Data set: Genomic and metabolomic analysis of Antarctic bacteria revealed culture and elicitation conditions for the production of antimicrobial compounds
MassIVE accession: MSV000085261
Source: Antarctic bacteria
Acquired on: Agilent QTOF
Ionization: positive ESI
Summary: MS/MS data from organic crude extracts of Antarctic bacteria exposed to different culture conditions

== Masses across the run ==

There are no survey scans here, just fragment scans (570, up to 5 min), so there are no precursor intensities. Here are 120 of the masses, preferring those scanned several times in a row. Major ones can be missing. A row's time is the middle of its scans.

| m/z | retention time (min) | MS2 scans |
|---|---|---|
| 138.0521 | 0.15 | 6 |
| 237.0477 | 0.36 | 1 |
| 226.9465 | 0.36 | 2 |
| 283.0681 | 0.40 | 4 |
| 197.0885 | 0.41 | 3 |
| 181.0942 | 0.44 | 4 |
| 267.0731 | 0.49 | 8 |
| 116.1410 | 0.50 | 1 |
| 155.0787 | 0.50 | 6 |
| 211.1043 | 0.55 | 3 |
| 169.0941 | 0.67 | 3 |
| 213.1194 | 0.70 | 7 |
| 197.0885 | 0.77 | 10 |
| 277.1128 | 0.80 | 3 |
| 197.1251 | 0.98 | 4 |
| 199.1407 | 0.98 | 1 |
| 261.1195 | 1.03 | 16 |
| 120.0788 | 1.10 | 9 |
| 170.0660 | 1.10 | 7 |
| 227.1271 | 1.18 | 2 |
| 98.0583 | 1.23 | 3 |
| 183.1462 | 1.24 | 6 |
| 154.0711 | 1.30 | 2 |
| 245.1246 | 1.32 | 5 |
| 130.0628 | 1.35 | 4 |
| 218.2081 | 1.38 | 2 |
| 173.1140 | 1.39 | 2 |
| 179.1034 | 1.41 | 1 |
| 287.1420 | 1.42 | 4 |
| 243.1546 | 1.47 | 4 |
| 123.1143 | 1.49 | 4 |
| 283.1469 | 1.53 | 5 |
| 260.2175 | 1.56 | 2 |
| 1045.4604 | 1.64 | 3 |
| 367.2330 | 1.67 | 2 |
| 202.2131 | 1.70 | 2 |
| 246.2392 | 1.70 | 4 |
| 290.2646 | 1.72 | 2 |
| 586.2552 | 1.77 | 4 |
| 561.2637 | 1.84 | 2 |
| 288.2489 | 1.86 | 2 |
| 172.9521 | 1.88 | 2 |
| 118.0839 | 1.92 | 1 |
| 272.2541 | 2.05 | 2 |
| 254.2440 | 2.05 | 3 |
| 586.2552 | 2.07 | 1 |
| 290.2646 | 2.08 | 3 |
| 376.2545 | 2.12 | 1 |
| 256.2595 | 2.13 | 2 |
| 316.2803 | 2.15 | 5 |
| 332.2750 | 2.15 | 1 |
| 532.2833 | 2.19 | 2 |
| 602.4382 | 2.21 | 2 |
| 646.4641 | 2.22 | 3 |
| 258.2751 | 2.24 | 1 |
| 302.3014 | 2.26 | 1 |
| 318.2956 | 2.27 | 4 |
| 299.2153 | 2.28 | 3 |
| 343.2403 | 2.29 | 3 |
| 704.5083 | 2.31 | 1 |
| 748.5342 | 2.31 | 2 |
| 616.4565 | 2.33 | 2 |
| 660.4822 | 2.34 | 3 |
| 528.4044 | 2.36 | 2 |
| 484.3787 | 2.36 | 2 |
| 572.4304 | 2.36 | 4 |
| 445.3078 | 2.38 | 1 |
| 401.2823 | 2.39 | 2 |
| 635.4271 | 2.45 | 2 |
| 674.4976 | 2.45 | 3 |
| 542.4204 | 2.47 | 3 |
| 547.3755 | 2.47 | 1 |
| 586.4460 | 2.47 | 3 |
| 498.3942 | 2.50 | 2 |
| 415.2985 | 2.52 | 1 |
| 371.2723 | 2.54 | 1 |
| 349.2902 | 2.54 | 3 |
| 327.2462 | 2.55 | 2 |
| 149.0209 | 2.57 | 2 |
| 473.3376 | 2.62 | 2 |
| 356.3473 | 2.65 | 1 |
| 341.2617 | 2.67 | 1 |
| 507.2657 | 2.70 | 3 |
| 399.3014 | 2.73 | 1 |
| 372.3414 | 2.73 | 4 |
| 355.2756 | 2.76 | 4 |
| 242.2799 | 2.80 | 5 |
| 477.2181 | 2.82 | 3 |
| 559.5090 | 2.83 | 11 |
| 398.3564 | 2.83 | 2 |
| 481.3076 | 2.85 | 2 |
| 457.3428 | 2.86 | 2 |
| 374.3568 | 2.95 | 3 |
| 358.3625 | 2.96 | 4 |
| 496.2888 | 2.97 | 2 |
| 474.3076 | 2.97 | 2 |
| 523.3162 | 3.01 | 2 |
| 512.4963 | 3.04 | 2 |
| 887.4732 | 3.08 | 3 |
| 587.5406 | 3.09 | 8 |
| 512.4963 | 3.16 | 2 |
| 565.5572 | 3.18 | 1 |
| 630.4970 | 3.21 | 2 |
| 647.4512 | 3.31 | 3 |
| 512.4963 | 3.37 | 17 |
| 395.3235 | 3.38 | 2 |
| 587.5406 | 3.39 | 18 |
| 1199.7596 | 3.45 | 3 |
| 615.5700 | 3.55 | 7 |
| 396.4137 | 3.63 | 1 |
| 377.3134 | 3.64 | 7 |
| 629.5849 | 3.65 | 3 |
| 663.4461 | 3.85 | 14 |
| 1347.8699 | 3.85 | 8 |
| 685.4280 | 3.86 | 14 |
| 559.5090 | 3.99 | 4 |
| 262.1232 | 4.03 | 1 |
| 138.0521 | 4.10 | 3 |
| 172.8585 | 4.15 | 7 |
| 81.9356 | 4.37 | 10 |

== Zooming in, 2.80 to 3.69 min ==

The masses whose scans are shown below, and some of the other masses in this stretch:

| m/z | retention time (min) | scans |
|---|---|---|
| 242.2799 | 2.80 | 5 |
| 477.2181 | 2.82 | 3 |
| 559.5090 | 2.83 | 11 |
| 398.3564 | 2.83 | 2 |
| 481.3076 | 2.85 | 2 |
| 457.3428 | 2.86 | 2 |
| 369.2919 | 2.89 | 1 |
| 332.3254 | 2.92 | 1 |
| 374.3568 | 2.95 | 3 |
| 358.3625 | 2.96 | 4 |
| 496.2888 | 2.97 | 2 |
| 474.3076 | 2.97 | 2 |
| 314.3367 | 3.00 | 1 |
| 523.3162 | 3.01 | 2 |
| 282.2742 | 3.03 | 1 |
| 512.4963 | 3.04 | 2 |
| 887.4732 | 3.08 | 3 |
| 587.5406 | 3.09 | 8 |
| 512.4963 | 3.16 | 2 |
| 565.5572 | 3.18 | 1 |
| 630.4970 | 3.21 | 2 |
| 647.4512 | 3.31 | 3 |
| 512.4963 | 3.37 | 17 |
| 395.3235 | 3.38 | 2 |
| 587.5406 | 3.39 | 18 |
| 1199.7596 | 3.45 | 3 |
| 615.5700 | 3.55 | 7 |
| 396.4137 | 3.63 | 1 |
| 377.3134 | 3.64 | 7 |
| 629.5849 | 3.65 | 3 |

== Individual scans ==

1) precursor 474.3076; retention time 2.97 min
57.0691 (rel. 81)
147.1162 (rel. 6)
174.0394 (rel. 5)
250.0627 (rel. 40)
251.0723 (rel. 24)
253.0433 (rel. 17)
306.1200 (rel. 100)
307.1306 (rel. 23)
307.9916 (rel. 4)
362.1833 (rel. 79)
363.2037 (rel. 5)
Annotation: Ion C28H45NO3P+, likely [M+H]+ of C28H44NO3P; structure open. Class: Benzene and substituted derivatives.
Possible structures for C28H44NO3P [M+H]+ (probability): CC(C)(C)c1ccc(OP(N)(=O)Oc2ccc(C(C)(C)C)cc2C(C)(C)C)c(C(C)(C)C)c1 (in silico), p=0.18; not listed, p=0.82
Peak formulas, by exact mass: 57.0691 C4H9+; 147.1162 C11H15+; 362.1833 C20H29NO3P+; 363.2037 C21H32O3P+

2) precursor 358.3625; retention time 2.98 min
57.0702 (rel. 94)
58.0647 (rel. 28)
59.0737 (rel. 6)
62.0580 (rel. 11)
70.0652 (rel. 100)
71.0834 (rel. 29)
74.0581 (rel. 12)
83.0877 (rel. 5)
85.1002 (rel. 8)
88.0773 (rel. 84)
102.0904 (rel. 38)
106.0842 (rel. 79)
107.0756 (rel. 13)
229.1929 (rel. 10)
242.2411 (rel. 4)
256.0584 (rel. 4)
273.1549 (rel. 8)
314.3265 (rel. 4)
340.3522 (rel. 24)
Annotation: Precursor loses H2O to 340.3522. Low-mass fragments fit 85.1002 C6H13+, 70.0652 C4H8N+, 58.0647 C3H8N+, 57.0702 C4H9+. No confident formula. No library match.

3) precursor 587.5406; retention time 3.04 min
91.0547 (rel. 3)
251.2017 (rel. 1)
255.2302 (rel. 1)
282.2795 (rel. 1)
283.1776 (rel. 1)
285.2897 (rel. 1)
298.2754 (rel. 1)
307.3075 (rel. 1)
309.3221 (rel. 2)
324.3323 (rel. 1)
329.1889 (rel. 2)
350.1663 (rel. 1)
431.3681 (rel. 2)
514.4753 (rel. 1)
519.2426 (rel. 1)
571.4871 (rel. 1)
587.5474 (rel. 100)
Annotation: [M+Na]+ of C36H72N2O2; a weak lead is N-[2-(hexadecanoylamino)ethyl]octadecanamide, CCCCCCCCCCCCCCCCCC(=O)NCCNC(=O)CCCCCCCCCCCCCCC or something close to it. Another ion of the same compound would help confirm this.
Peak formulas, by exact mass: 91.0547 C7H7+; 251.2017 C16H27O2+; 255.2302 C16H31O2+; 282.2795 C18H36NO+; 285.2897 C17H37N2O+; 298.2754 C18H36NO2+; 587.5474 C36H72N2NaO2+ (precursor)

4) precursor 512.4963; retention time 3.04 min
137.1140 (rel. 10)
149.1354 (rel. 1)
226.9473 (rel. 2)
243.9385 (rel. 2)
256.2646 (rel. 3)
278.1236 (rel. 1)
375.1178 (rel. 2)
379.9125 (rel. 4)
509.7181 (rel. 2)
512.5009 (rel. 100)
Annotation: Tentative composition C32H66NO3+. A better scan would help confirm this.

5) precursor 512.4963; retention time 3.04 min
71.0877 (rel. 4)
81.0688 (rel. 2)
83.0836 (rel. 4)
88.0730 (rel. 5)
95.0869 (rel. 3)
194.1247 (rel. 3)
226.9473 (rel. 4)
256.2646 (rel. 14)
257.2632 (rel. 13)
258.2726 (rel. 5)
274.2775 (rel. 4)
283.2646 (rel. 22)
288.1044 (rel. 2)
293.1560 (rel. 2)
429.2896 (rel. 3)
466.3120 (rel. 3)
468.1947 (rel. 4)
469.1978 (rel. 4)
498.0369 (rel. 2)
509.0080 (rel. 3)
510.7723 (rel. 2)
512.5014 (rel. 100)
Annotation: Tentative composition C32H66NO3+. A better scan would help confirm this.

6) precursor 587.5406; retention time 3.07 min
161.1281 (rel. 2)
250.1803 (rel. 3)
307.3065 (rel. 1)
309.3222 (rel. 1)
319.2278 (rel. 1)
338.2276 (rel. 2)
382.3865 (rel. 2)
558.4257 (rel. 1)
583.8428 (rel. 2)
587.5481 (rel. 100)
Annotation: Tentative composition C36H72N2NaO2+. Another ion of the same compound would help confirm this.

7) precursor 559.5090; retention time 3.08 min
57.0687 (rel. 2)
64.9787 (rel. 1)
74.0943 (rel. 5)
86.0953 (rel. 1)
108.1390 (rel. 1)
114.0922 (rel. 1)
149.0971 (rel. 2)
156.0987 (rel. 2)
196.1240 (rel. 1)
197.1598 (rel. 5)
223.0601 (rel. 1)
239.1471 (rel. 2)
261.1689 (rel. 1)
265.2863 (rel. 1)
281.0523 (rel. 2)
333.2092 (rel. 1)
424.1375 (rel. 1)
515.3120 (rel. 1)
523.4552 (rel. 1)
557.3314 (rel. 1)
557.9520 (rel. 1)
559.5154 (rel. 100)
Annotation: Low-mass fragments fit 114.0922 C6H12NO+, 86.0953 C5H12N+, 57.0687 C4H9+. No confident formula. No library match.

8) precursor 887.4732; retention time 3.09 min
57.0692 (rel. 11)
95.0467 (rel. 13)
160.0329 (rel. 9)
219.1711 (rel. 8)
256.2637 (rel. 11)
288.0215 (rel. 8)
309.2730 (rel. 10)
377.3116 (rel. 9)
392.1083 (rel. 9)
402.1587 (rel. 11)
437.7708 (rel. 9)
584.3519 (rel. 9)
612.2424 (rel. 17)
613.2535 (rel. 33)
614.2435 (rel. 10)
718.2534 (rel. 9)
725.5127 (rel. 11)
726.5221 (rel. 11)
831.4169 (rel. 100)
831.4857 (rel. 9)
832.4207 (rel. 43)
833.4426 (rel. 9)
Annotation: Precursor loses C4H8 to 831.4169. Low-mass fragments fit 57.0692 C4H9+. No confident formula. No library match.

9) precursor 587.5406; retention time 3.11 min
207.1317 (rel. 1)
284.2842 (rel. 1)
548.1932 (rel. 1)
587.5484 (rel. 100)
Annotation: Ion formula C36H72N2NaO2+; adduct and structure open. Another ion of the same compound would help confirm this.

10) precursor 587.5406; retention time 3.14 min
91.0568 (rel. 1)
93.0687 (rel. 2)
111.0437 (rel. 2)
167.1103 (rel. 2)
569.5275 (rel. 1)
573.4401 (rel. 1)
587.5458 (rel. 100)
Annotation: Ion formula C36H72N2NaO2+; adduct and structure open. Another ion of the same compound would help confirm this.

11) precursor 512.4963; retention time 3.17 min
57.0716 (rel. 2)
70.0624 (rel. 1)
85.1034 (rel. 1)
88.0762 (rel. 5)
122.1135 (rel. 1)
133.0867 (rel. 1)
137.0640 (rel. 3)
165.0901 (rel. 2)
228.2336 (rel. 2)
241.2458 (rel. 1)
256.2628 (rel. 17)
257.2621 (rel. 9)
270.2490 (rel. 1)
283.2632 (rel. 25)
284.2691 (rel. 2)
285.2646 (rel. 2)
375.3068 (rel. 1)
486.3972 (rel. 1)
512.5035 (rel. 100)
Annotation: Tentative composition C32H66NO3+.
Peak formulas, by exact mass: 88.0762 C4H10NO+; 228.2336 C14H30NO+; 256.2628 C16H34NO+; 283.2632 C18H35O2+; 512.5035 C32H66NO3+ (precursor)

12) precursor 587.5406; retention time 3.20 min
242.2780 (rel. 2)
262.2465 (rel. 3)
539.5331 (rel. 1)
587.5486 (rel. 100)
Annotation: Ion formula C36H72N2NaO2+; adduct and structure open. Another ion of the same compound would help confirm this.

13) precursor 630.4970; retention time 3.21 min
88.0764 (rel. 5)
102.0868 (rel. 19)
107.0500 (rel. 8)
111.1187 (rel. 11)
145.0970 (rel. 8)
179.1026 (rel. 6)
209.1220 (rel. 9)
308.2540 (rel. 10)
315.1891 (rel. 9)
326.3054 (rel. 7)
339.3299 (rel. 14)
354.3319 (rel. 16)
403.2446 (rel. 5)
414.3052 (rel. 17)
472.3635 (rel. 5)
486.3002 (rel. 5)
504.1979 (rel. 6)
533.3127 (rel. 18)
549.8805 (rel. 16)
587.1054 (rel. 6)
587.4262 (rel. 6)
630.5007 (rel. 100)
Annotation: Low-mass fragments fit 88.0764 C4H10NO+. No confident formula. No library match.

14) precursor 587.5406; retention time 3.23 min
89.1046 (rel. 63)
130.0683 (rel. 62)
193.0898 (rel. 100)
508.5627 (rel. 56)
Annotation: Ion formula C36H72N2NaO2+; adduct and structure open. Another ion of the same compound would help confirm this.

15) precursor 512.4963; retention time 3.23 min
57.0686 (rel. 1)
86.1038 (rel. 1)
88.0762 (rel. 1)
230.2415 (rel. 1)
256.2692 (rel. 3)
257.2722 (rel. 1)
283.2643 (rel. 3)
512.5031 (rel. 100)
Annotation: Tentative composition C32H66NO3+. A better scan would help confirm this.
Peak formulas, by exact mass: 57.0686 C4H9+; 88.0762 C4H10NO+; 283.2643 C18H35O2+; 512.5031 C32H66NO3+ (precursor)

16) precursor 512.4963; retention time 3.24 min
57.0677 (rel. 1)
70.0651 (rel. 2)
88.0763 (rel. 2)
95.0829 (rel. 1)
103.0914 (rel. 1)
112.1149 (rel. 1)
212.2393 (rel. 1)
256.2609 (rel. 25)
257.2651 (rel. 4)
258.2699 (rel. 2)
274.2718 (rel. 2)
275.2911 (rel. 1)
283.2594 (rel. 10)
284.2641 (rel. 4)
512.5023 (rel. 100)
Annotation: Tentative composition C32H66NO3+. A better scan would help confirm this.
Peak formulas, by exact mass: 70.0651 C4H8N+; 88.0763 C4H10NO+; 256.2609 C16H34NO+; 274.2718 C16H36NO2+; 283.2594 C18H35O2+; 512.5023 C32H66NO3+ (precursor)

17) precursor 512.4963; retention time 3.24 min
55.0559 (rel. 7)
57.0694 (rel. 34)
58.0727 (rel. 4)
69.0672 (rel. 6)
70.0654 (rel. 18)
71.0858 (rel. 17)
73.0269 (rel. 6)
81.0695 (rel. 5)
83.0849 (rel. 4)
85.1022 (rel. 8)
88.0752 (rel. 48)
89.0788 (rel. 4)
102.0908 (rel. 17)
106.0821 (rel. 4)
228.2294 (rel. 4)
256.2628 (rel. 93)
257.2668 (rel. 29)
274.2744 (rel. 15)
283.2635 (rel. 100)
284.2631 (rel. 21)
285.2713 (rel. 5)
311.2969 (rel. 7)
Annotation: Tentative composition C32H66NO3+. A better scan would help confirm this.
Peak formulas, by exact mass: 57.0694 C4H9+; 70.0654 C4H8N+; 71.0858 C5H11+; 73.0269 C3H5O2+; 81.0695 C6H9+; 85.1022 C6H13+; 88.0752 C4H10NO+; 102.0908 C5H12NO+; 256.2628 C16H34NO+; 274.2744 C16H36NO2+; 283.2635 C18H35O2+

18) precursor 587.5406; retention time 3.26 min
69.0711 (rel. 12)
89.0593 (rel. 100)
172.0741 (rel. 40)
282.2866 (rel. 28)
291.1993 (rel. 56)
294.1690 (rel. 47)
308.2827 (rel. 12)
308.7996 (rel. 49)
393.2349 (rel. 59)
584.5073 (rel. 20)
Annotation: Tentative composition C36H72N2NaO2+. Another ion of the same compound would help confirm this.

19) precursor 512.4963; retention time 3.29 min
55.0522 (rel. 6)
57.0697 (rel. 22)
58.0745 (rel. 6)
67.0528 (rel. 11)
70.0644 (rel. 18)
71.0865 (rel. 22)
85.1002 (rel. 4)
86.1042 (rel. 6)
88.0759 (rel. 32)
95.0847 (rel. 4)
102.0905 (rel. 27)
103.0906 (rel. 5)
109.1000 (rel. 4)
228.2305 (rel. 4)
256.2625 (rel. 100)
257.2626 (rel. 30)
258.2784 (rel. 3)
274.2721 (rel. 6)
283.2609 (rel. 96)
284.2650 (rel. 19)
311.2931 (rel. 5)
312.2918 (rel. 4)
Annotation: Tentative composition C32H66NO3+. A better scan would help confirm this.
Peak formulas, by exact mass: 57.0697 C4H9+; 67.0528 C5H7+; 70.0644 C4H8N+; 71.0865 C5H11+; 85.1002 C6H13+; 88.0759 C4H10NO+; 95.0847 C7H11+; 102.0905 C5H12NO+; 109.1000 C8H13+; 228.2305 C14H30NO+; 256.2625 C16H34NO+; 274.2721 C16H36NO2+; 283.2609 C18H35O2+; 311.2931 C20H39O2+; 312.2918 C19H38NO2+

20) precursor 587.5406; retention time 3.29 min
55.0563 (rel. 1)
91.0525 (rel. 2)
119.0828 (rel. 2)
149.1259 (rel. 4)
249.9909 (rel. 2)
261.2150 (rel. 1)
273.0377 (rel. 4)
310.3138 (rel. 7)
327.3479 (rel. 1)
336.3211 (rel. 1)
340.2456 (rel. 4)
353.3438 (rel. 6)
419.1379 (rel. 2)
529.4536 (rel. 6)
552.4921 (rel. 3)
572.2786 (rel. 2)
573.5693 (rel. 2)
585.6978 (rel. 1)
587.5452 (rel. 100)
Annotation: Ion formula C36H72N2NaO2+; adduct and structure open. Another ion of the same compound would help confirm this.

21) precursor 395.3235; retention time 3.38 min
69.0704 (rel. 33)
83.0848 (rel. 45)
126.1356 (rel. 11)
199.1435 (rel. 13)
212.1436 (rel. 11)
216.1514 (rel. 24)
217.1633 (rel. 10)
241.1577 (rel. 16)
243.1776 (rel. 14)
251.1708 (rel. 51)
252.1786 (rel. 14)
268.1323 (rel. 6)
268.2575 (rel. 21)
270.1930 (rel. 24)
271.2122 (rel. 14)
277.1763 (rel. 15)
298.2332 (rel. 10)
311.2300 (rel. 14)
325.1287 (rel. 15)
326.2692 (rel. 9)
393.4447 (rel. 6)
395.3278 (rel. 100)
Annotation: Low-mass fragments fit 83.0848 C6H11+, 69.0704 C5H9+. No confident formula. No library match.

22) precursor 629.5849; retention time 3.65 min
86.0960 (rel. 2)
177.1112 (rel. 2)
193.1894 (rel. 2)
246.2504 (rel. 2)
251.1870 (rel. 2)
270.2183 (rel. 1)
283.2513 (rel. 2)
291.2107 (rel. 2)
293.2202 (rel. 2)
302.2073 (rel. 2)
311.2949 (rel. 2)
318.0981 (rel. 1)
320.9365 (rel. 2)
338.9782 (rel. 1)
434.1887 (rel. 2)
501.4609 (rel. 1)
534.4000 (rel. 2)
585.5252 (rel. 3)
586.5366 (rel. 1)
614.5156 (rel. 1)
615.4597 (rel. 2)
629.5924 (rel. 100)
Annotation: Low-mass fragments fit 86.0960 C5H12N+. No confident formula. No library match.

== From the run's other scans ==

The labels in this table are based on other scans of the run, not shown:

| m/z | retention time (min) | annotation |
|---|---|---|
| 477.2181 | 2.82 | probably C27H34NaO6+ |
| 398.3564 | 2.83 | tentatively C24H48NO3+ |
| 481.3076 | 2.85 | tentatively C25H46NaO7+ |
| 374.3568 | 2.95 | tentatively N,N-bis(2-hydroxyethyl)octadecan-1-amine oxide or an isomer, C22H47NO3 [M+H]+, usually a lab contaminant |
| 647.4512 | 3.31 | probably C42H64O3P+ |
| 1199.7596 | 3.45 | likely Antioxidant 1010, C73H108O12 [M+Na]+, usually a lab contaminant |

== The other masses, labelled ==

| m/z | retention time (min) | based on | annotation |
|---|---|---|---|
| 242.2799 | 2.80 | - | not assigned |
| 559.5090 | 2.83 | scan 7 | not assigned |
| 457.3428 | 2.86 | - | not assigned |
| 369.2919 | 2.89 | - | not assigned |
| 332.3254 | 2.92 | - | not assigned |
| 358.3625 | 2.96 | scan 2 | not assigned |
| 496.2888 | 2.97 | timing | probably [M+Na]+ of the molecule that gives 474.3076 (C28H44NO3P) |
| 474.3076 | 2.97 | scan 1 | probably C28H44NO3P [M+H]+ |
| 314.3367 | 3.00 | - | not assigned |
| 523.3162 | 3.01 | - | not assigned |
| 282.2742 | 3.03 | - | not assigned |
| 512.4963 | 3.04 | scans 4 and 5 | tentatively C32H66NO3+ |
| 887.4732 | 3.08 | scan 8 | not assigned |
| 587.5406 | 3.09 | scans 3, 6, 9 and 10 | tentatively N-[2-(hexadecanoylamino)ethyl]octadecanamide or an isomer, C36H72N2O2 [M+Na]+, usually a lab contaminant |
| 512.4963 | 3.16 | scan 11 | tentatively C32H66NO3+ |
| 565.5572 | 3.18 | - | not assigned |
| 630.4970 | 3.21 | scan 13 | not assigned |
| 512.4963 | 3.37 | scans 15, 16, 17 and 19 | tentatively C32H66NO3+ |
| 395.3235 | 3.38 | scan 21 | not assigned |
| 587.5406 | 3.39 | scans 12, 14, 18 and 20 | probably C36H72N2NaO2+ |
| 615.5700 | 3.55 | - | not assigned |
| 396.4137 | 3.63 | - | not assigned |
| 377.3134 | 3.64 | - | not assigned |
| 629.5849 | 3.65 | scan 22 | not assigned |

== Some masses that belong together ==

- At 2.97 min, 2 masses probably come from one molecule, C28H44NO3P: 474.3076 [M+H]+ and 496.2888 [M+Na]+.